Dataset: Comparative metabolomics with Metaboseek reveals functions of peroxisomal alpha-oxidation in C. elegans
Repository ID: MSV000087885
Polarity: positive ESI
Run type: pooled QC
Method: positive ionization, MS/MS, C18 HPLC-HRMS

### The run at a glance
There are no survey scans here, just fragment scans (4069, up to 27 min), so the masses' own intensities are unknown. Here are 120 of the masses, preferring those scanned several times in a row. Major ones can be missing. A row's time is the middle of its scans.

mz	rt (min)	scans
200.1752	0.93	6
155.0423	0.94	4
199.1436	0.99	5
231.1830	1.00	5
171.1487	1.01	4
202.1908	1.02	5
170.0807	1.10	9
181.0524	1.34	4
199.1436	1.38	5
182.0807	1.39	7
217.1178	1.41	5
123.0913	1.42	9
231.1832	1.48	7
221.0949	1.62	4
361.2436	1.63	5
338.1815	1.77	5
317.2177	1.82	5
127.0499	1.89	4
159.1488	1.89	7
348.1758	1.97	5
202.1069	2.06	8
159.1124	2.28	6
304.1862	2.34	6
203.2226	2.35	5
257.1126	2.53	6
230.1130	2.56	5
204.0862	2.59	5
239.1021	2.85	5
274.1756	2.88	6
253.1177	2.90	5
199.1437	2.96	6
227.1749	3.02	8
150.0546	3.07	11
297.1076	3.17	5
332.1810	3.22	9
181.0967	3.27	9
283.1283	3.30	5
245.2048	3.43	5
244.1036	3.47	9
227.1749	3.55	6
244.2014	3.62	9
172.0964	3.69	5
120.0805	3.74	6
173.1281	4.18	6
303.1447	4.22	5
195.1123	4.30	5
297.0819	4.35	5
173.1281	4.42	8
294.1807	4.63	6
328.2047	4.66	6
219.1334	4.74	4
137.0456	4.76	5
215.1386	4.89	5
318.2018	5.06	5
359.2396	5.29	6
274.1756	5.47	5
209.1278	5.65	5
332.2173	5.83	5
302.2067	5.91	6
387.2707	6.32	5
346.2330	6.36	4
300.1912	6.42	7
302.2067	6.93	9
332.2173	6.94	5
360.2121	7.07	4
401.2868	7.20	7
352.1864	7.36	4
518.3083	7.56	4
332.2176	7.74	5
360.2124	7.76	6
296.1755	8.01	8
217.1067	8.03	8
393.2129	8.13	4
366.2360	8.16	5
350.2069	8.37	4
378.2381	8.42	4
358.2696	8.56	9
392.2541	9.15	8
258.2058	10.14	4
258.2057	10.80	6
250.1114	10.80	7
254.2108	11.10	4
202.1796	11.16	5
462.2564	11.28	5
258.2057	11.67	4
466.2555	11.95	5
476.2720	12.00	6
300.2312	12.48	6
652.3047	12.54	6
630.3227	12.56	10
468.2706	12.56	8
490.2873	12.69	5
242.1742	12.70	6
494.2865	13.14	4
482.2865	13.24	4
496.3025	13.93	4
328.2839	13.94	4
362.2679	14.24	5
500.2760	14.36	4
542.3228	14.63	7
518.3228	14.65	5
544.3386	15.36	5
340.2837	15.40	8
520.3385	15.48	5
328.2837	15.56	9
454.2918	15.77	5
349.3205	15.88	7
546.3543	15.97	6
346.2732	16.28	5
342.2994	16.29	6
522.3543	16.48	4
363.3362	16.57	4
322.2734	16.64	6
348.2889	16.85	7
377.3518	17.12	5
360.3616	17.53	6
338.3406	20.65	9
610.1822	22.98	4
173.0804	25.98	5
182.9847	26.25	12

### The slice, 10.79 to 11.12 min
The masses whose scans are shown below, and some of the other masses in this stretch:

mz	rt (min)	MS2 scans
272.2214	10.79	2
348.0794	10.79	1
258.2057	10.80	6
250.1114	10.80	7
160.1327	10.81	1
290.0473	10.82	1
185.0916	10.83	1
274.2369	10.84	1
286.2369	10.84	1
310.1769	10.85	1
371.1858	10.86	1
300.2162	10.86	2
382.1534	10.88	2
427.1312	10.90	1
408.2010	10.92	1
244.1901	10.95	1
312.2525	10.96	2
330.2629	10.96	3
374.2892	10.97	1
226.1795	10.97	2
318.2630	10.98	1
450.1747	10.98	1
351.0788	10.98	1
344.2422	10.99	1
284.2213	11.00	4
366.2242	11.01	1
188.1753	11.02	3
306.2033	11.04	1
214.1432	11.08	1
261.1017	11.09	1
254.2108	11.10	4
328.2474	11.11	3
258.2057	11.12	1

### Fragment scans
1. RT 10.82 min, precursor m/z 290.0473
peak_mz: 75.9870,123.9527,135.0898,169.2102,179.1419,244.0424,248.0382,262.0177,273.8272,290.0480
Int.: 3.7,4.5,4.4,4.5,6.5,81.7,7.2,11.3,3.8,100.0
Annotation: Candidate ion formulas, none certain: C14H12NO4S+ 0.26. Precursor loses CH2O2 to 244.0424.

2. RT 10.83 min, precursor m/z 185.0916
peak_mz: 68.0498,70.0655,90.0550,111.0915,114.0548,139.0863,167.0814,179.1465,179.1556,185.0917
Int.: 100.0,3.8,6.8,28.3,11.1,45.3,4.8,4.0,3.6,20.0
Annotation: Ion C8H13N2O3+, likely [M+H]+ of C8H12N2O3; structure open. (p = 0.96)

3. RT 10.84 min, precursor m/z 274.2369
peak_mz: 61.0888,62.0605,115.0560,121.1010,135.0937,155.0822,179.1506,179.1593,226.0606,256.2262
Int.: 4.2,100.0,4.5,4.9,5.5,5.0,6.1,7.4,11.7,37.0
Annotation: Ion C15H32NO3+, likely [M+H]+ of C15H31NO3; structure open. (p = 0.89).
Possible structures for C15H31NO3 [M+H]+ (probability): CCCCCCCCCCC(O)CC(=O)NCCO (in silico) 0.13 | not listed 0.87

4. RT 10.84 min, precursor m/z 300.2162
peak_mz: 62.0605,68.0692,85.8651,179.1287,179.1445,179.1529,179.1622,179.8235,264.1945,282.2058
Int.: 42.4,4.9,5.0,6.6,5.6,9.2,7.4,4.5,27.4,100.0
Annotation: Ion formula C16H30NO4+; adduct and structure open. (p = 0.99)

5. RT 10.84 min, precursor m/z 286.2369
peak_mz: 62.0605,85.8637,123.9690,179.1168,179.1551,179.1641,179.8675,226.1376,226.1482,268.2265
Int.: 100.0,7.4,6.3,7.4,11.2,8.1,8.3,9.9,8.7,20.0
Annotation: Ion C16H32NO3+, likely [M+H]+ of C16H31NO3; structure open. (p = 0.73)

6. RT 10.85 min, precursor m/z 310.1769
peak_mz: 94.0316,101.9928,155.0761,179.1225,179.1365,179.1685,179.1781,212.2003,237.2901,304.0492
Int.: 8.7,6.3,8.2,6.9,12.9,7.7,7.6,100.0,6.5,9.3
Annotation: Ion C15H29KNO3+, likely [M+K]+ of C15H29NO3; structure open. Another ion of the same compound would help confirm this. (p = 0.77)

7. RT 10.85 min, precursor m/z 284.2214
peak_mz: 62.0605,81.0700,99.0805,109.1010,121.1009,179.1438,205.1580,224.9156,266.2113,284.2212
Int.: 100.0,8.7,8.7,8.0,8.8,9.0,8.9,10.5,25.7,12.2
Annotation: Ion C16H30NO3+, likely [M+H]+ of C16H29NO3; structure open. (p = 0.90)

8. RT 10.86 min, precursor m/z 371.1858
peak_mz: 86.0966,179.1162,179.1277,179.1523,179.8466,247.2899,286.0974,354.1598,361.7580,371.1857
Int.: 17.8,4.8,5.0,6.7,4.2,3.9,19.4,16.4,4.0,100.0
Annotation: Candidate ion formulas, none certain: C23H23N4O+ 0.80. The first would be C23H22N4O as [M+H]+. Precursor loses NH3 to 354.1598. Small ions: 86.0966 C5H12N+. Possible markers: 86.0966 (leucine or isoleucine immonium).

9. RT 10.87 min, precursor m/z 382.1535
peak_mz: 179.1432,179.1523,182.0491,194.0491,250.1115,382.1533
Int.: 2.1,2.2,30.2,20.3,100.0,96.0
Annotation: Ion C16H24N5O4S+, likely [M+H]+ of C16H23N5O4S; structure open. (p = 0.94).
Possible structures for C16H23N5O4S [M+H]+ (probability): CSc1nc(NCC=C(C)C)c2ncn(C3OC(CO)C(O)C3O)c2n1 0.57 | not listed 0.43

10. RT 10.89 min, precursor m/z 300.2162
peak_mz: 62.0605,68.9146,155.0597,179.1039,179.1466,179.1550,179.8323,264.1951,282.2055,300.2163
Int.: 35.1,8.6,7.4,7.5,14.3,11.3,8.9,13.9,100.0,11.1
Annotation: Precursor loses H2O to 282.2055, 2 H2O to 264.1951.

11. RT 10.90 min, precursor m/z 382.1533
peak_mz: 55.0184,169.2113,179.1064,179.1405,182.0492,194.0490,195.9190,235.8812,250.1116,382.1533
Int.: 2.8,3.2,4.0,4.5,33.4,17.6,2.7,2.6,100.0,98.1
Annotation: Ion C16H24N5O4S+, likely [M+H]+ of C16H23N5O4S; structure open. (p = 0.93).
Possible structures for C16H23N5O4S [M+H]+ (probability): CSc1nc(NCC=C(C)C)c2ncn(C3OC(CO)C(O)C3O)c2n1 0.56 | not listed 0.44

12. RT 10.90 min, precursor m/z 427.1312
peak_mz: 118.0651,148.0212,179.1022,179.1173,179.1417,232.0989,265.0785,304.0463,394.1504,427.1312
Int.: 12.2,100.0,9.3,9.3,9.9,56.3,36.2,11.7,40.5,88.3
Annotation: Precursor loses C6H10O5 to 265.0785. Small ions: 118.0651 C8H8N+.

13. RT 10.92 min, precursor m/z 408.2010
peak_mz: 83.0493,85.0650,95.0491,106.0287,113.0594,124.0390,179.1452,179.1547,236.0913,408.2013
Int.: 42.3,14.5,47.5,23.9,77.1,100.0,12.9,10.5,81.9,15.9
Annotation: Candidate ion formulas, none certain: C21H30NO7+ 0.65. Small ions: 124.0390 C6H6NO2+, 113.0594 C6H9O2+, 95.0491 C6H7O+, 85.0650 C5H9O+, 83.0493 C5H7O+.

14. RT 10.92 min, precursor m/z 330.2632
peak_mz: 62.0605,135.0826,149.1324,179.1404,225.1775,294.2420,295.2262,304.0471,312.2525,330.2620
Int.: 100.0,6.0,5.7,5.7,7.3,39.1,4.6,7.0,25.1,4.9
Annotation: Ion C18H36NO4+, likely [M+H]+ of C18H35NO4; structure open. (p = 0.90).
Possible structures for C18H35NO4 [M+H]+ (probability): O=C(O)CCCCCCCCCCCCCCC(=O)NCCO (in silico) 0.14 | not listed 0.86

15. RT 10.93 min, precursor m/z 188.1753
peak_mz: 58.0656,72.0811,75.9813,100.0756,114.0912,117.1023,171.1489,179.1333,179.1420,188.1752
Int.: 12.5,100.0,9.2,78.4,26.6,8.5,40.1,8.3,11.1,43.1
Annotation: Formula C9H21N3O, ion [M+H]+. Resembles N1-Acetylspermidine (C(CN)CCNCCCNC(C)=O) but not peak for peak; possibly an isomer.

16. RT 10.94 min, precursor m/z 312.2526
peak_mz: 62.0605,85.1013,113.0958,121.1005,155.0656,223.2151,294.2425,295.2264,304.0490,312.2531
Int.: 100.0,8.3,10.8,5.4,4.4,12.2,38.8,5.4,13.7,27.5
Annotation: Tentatively the lipid NAE 16:2;O (C18H33NO3, [M+H]+). (p = 0.82)

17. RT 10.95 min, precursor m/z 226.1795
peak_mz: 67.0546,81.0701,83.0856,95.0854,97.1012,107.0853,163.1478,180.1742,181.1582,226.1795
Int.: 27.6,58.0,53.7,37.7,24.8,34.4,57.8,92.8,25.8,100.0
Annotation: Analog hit: FA 13:1;O2 | [M+H-H2O]+ | delta -0.9840 | +HN -O. That gives C13H24NO2+. The formula is firmer than the structure.

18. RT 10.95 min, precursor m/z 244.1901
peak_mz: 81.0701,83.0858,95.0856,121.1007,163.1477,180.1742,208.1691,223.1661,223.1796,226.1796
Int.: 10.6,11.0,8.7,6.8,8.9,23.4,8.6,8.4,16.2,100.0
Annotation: Ion C13H26NO3+, likely [M+H]+ of C13H25NO3; structure open. (p = 0.93). Class: Fatty Acyls.
Possible structures for C13H25NO3 [M+H]+ (probability): 13-amino-13-oxotridecanoic acid, NC(=O)CCCCCCCCCCCC(=O)O (in silico) 0.21 | not listed 0.79

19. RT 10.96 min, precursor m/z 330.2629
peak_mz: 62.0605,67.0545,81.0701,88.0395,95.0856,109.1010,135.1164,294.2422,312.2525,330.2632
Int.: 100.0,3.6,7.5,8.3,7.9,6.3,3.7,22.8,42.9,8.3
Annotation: Tentatively the lipid NAE 16:1;O2 (C18H35NO4, [M+H]+). (p = 0.58)

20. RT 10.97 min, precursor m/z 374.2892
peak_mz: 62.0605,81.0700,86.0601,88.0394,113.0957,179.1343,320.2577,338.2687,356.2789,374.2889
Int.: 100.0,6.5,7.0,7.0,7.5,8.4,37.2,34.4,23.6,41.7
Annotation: Ion C20H40NO5+, likely [M+H]+ of C20H39NO5; structure open. (p = 0.93)

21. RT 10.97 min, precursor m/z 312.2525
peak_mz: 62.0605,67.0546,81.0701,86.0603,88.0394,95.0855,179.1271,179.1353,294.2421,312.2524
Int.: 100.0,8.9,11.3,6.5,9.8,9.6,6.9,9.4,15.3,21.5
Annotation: Tentatively the lipid NAE 16:2;O (C18H33NO3, [M+H]+). (p = 0.57)

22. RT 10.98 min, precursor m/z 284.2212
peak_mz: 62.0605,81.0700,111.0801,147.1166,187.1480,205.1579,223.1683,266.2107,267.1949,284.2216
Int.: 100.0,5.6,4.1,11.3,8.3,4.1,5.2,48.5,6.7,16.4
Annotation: Tentatively the lipid NAE 14:2;O (C16H29NO3, [M+H]+). (p = 0.50)

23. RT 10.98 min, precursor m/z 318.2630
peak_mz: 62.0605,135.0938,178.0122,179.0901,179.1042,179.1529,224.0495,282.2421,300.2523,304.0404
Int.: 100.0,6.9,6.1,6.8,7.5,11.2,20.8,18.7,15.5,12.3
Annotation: Tentative composition C17H36NO4+. (p = 0.80)

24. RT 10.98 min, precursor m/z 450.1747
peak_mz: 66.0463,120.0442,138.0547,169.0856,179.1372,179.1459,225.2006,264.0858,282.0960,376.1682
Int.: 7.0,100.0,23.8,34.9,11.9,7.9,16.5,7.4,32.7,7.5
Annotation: Candidate ion formulas, none certain: C22H28NO9+ 0.69. Small ions: 169.0856 C9H13O3+, 138.0547 C7H8NO2+.

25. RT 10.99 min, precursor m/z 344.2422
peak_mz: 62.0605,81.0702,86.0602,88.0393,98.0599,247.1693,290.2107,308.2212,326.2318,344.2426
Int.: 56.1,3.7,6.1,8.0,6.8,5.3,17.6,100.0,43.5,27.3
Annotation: Ion C18H34NO5+, likely [M+H]+ of C18H33NO5; structure open. (p = 0.94)

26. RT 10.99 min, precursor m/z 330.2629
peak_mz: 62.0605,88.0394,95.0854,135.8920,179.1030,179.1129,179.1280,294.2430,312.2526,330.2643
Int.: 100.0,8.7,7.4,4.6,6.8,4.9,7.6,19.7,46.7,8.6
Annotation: Tentatively the lipid NAE 16:1;O2 (C18H35NO4, [M+H]+). (p = 0.56)

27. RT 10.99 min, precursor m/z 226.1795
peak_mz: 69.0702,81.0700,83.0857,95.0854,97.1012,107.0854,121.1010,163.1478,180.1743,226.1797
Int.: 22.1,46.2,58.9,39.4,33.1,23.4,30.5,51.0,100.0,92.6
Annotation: Comes out with scan 18, and the two masses fit one molecule, C13H25NO3, as [M+H]+ there and [M+H-H2O]+ here. So this ion is probably C13H24NO2+.

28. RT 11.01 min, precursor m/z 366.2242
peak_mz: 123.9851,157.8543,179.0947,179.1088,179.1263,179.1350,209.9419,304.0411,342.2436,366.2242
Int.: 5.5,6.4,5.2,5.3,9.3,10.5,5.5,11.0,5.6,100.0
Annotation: Appears at about the same time as scan 25, and the two masses fit one molecule, C18H33NO5, as [M+H]+ there and [M+Na]+ here. So this ion is probably C18H33NNaO5+.

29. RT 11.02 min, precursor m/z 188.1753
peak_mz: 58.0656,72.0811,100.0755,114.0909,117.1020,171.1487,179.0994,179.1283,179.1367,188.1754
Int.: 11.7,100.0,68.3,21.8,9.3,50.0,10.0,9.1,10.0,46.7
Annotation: [M+H]+ of C9H21N3O; a weak lead is N1-Acetylspermidine, CC(=O)NCCCNCCCCN or something close to it. (p = 0.67).
Possible structures for C9H21N3O [M+H]+ (probability): N1-Acetylspermidine, CC(=O)NCCCNCCCCN 0.34 | not listed 0.66

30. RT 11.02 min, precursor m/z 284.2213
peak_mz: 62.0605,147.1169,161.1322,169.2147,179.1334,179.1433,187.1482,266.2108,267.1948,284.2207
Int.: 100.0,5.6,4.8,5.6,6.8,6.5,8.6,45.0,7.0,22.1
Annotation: Ion C16H30NO3+, likely [M+H]+ of C16H29NO3; structure open. (p = 0.81)

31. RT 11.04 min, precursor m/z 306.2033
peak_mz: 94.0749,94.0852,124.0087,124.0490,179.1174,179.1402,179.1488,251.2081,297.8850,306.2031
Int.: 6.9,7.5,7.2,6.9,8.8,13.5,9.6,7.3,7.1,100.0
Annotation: Elutes with scan 22, and the two masses fit one molecule, C16H29NO3, as [M+H]+ there and [M+Na]+ here. So this ion is probably C16H29NNaO3+.

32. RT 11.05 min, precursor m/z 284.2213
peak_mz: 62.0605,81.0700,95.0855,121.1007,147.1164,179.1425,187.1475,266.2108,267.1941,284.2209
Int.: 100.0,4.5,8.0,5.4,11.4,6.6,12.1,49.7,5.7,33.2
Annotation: Ion C16H30NO3+, likely [M+H]+ of C16H29NO3; structure open. (p = 0.84)

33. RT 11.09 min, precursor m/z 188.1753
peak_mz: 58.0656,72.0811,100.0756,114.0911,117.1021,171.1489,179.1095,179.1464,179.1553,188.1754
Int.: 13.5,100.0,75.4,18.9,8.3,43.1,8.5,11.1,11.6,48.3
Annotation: [M+H]+ of C9H21N3O. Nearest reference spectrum N1-Acetylspermidine, CC(=O)NCCCNCCCCN; the fit is partial, so an isomer is as likely.

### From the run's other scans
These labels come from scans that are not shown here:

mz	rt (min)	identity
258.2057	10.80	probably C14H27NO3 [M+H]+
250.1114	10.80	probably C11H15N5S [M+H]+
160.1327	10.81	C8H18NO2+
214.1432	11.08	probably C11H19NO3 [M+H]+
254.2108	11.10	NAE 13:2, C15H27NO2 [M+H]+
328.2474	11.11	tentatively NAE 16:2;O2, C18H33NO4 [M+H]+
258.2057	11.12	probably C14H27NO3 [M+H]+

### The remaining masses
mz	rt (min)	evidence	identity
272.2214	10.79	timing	probably [M+H]+ of the molecule that gives 310.1769 (C15H29NO3)
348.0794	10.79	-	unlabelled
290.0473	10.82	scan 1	unlabelled
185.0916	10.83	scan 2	probably C8H12N2O3 [M+H]+
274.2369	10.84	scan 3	probably C15H31NO3 [M+H]+
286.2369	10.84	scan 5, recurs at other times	probably C16H31NO3 [M+H]+ (perhaps background, or a peak's tail)
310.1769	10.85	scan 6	probably C15H29NO3 [M+K]+
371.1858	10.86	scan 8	unlabelled
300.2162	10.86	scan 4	C16H30NO4+
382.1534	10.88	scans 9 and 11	probably C16H23N5O4S [M+H]+
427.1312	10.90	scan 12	unlabelled
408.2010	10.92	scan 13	unlabelled
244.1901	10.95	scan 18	probably C13H25NO3 [M+H]+
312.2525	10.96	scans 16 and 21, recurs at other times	tentatively NAE 16:2;O, C18H33NO3 [M+H]+ (perhaps background, or a peak's tail)
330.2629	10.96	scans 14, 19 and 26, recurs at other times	tentatively NAE 16:1;O2, C18H35NO4 [M+H]+ (perhaps background, or a peak's tail)
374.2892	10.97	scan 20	probably C20H39NO5 [M+H]+
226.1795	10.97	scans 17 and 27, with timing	probably [M+H-H2O]+ of the molecule that gives 244.1901 (C13H25NO3)
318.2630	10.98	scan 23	tentatively C17H36NO4+
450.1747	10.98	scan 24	unlabelled
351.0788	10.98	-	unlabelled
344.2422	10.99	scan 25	probably C18H33NO5 [M+H]+
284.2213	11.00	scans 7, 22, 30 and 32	tentatively NAE 14:2;O, C16H29NO3 [M+H]+
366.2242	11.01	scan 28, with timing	probably [M+Na]+ of the molecule that gives 344.2422 (C18H33NO5)
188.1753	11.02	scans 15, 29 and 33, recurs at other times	tentatively N1-Acetylspermidine or an isomer, C9H21N3O [M+H]+ (perhaps background, or a peak's tail)
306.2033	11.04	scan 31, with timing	probably [M+Na]+ of the molecule that gives 284.2213 (tentatively NAE 14:2;O)
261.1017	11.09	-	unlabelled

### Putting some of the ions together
- At 10.85 min, 2 masses probably come from one molecule, C15H29NO3: 310.1769 [M+K]+ and 272.2214 [M+H]+.
- At 10.95 min, 2 masses probably come from one molecule, C13H25NO3: 244.1901 [M+H]+ and 226.1795 [M+H-H2O]+.
- At 10.99 min, 2 masses probably come from one molecule, C18H33NO5: 344.2422 [M+H]+ and 366.2242 [M+Na]+.
- At 11.00 min, 2 masses probably come from one molecule, tentatively NAE 14:2;O (C16H29NO3): 284.2213 [M+H]+ and 306.2033 [M+Na]+.